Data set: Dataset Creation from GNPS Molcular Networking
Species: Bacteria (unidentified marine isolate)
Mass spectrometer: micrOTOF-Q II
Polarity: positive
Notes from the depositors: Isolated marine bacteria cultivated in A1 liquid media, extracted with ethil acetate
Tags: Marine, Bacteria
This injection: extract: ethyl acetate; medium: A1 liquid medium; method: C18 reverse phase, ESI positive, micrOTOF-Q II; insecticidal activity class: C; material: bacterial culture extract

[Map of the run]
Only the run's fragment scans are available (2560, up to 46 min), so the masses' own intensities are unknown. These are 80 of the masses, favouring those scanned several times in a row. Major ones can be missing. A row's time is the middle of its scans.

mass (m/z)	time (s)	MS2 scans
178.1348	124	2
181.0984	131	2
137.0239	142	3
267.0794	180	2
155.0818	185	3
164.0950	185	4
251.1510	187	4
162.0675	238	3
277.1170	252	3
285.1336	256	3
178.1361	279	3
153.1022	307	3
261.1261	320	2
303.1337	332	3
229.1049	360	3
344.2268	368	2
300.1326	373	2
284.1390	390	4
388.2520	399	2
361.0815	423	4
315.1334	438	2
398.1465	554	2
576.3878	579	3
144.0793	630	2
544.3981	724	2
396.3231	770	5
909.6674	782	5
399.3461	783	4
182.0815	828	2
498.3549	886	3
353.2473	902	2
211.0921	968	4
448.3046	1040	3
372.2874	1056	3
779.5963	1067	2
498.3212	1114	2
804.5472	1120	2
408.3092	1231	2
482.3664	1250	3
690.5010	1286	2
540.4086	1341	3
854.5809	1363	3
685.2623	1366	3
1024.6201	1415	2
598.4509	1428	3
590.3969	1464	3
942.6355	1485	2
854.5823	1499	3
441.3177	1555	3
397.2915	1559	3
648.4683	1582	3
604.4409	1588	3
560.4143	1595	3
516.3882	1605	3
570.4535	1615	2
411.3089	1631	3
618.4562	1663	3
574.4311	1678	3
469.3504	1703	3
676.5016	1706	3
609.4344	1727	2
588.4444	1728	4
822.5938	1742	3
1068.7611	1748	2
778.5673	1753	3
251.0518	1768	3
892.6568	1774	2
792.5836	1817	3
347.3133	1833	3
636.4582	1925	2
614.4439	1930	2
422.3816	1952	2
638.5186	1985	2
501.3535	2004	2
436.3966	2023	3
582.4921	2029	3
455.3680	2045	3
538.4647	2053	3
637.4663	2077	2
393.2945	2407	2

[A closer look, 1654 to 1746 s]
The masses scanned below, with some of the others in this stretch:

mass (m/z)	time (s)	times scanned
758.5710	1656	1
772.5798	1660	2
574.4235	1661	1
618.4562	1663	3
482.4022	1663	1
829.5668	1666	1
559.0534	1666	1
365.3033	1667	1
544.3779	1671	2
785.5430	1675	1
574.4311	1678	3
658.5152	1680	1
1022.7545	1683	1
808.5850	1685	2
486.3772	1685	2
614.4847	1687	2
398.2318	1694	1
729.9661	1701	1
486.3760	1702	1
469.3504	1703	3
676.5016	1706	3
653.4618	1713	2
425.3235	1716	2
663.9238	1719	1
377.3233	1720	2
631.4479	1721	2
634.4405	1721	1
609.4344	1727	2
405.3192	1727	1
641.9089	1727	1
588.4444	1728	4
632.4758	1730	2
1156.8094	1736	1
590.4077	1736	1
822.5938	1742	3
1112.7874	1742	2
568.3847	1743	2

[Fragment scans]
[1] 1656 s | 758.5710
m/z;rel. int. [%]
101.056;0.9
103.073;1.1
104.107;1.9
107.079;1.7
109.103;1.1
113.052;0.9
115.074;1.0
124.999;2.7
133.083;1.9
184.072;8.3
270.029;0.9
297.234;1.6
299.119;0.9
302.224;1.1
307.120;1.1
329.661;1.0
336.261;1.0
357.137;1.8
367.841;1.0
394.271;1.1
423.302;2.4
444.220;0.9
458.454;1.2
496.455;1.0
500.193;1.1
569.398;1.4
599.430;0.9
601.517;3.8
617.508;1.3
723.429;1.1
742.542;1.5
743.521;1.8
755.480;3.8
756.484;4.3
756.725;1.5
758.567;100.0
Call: Fragments: 601.517 C39H69O4+, 184.072 C5H15NO4P+. phosphatidylcholine; PC 34:2; C42H80NO8P; [M+H]+.

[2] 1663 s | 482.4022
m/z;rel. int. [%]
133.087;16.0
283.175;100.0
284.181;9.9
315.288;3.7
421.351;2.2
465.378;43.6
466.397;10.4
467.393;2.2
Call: Ion C25H56NO7+, likely [M+NH4]+ of C25H52O7; structure open. (p = 0.96)

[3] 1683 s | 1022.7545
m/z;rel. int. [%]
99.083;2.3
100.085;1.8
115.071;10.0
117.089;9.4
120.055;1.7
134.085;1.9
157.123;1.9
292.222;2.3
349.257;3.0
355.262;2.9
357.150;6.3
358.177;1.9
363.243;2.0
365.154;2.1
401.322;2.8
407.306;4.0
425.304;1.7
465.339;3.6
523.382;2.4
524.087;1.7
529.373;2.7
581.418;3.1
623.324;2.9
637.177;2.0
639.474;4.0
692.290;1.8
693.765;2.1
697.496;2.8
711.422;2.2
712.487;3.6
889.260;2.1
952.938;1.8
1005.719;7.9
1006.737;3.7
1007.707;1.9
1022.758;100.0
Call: Losses from the precursor: NH3 to 1005.719. Low-mass fragments fit 100.085 C4H10N3+.

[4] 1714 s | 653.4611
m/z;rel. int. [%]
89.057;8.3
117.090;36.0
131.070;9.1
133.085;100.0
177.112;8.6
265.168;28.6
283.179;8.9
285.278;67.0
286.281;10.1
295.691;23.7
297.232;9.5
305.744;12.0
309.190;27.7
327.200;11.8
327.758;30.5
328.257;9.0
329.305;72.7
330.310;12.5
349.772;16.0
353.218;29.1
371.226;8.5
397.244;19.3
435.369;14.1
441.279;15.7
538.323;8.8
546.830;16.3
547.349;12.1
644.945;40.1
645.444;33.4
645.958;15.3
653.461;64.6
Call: Candidate ion formulas, none certain: C37H65O9+ 0.21.

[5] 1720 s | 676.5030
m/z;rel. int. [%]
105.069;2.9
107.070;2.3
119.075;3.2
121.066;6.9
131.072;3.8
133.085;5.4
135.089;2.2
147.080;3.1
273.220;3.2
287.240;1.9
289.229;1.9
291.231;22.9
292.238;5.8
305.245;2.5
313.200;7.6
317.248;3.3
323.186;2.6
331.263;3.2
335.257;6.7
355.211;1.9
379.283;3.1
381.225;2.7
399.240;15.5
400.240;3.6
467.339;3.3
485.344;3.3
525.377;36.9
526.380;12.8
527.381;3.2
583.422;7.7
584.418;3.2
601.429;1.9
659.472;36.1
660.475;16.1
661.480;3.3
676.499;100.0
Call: Losses from the precursor: NH3 to 659.472. Ion formula probably C36H70NO10+. (p = 0.73)

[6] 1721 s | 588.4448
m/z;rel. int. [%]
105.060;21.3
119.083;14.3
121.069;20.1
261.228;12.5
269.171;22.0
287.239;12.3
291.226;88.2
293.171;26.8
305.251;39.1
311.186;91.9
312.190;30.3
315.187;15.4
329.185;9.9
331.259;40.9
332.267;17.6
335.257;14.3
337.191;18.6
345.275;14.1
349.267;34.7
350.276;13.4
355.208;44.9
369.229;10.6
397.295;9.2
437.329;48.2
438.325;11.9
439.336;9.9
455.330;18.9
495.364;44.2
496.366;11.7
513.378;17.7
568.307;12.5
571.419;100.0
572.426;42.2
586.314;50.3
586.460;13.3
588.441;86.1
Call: Losses from the precursor: NH3 to 571.419. Ion formula probably C32H62NO8+.

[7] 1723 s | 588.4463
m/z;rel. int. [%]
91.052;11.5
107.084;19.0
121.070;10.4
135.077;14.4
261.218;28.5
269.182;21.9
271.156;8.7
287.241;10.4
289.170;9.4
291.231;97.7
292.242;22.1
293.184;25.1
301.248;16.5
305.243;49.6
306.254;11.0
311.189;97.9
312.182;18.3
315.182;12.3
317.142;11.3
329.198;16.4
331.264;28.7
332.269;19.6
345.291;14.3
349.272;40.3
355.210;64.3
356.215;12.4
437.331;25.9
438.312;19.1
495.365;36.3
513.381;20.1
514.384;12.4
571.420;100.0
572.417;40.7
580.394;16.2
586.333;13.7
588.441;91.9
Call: Losses from the precursor: NH3 to 571.420. Fragments: 571.420 C32H59O8+, 291.231 C19H31O2+. Ion formula probably C32H62NO8+. (p = 0.79)

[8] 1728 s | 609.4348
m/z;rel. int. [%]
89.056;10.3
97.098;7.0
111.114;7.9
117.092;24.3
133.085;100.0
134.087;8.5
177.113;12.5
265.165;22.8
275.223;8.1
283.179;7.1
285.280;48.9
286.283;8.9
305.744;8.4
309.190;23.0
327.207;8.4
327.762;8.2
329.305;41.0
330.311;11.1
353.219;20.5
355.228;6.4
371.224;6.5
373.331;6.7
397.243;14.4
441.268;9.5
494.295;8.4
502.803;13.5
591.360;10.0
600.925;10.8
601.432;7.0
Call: Reads as siloxane background ion. This scan alone may not settle the call. (p = 0.92)

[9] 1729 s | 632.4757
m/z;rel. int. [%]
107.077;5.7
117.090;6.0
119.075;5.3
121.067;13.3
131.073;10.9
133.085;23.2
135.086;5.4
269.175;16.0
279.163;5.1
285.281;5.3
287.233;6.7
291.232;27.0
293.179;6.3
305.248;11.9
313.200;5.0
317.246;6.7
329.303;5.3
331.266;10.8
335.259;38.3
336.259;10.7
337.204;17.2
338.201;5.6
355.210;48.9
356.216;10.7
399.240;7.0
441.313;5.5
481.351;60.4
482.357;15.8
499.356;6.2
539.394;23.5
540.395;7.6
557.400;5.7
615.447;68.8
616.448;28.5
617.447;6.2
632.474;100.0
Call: Losses from the precursor: NH3 to 615.447. Ion formula probably C34H66NO9+. (p = 0.59)

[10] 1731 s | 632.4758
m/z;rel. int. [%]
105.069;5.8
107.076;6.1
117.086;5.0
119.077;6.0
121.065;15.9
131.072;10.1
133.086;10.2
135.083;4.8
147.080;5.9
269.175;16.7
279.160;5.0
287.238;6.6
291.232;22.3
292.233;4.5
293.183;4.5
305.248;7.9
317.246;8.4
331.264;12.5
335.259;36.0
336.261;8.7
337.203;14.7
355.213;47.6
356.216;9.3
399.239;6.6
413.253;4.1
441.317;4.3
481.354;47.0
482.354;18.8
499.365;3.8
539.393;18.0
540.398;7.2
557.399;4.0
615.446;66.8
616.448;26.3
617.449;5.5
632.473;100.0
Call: Losses from the precursor: NH3 to 615.446. Ion formula probably C34H66NO9+. (p = 0.59)

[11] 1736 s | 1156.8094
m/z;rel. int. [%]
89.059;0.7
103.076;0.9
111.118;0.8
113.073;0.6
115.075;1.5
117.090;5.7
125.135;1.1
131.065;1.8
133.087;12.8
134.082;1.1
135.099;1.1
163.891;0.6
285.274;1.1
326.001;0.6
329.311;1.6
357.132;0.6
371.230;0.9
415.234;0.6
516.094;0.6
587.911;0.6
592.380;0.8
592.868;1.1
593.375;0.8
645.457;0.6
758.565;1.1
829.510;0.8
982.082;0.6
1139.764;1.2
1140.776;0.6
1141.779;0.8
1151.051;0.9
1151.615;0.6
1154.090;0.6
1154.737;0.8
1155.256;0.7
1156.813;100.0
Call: Low-mass fragments fit 111.118 C8H15+, 89.059 C4H9O2+.

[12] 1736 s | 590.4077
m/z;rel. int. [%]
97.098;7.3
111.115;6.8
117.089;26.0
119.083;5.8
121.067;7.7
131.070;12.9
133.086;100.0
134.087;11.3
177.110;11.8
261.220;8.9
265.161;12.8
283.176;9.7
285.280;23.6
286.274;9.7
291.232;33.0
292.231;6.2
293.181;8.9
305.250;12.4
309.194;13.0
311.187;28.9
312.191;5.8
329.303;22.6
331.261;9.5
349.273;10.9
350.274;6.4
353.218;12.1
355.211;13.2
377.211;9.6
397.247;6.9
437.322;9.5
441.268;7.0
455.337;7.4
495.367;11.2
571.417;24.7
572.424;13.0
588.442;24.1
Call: Low-mass fragments fit 111.115 C8H15+. Candidate ion formulas, none certain: C34H56NO7+ 0.25; C31H60NO7S+ 0.24.

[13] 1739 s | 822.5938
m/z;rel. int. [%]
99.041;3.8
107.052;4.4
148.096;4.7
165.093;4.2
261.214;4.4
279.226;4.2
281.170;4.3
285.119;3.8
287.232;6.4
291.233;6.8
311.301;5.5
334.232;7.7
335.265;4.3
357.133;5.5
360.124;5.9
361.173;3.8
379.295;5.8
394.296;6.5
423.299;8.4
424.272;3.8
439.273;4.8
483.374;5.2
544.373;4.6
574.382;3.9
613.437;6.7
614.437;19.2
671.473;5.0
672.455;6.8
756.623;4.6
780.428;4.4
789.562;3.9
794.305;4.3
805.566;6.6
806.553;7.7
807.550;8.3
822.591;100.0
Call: Losses from the precursor: NH3 to 805.566. Low-mass fragments fit 148.096 C6H14NO3+.

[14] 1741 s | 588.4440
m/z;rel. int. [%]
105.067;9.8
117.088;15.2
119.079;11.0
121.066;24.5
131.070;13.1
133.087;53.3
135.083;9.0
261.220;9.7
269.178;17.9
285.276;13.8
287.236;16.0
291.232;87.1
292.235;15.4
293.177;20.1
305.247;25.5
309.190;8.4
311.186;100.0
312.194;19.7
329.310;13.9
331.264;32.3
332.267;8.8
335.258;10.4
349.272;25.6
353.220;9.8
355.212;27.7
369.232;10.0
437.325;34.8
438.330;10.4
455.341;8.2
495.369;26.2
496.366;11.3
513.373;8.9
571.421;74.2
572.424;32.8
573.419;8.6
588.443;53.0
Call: Ion formula probably C32H62NO8+. (p = 0.79)

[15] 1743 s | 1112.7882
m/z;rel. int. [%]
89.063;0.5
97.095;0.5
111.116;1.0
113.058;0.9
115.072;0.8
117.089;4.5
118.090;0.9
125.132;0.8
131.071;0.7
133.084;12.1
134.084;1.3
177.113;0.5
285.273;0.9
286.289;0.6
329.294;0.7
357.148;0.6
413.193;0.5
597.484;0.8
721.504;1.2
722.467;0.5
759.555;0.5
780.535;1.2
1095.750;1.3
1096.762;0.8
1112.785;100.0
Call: Losses from the precursor: NH3 to 1095.750. Low-mass fragments fit 125.132 C9H17+, 111.116 C8H15+.

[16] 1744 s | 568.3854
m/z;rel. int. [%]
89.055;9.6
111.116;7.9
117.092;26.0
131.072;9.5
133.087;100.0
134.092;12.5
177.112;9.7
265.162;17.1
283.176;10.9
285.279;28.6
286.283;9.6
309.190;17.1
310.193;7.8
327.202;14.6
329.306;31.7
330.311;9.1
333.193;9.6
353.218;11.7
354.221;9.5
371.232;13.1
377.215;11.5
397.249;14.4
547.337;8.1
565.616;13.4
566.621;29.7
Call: Low-mass fragments fit 117.092 C6H13O2+, 111.116 C8H15+. Candidate ion formulas, none certain: C31H54NO8+ 0.16.

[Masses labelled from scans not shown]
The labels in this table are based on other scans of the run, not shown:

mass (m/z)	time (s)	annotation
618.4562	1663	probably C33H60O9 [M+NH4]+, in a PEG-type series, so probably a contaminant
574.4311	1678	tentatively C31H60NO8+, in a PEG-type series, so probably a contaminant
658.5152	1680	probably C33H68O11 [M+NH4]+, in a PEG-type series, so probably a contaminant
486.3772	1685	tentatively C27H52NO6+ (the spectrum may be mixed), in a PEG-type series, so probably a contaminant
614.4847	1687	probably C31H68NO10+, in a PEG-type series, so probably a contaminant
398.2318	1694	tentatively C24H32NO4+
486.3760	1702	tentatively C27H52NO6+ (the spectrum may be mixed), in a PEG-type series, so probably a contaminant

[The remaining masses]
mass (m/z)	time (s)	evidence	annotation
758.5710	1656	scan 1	PC 34:2, C42H80NO8P [M+H]+
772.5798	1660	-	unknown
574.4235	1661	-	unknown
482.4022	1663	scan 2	probably C25H52O7 [M+NH4]+, in a PEG-type series, so probably a contaminant
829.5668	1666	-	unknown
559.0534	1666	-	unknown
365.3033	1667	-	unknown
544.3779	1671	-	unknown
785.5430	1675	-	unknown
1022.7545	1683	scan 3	unknown
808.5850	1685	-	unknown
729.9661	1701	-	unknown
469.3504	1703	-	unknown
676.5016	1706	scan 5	tentatively C36H70NO10+
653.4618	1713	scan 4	unknown
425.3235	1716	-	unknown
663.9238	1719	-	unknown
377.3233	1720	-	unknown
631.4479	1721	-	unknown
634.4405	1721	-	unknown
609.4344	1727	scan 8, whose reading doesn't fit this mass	unknown
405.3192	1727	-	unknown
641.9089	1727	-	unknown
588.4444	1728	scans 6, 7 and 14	tentatively C32H62NO8+
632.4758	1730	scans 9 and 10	tentatively C34H66NO9+
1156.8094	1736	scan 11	unknown
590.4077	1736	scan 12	unknown
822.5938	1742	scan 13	unknown
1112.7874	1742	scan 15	unknown
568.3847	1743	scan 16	unknown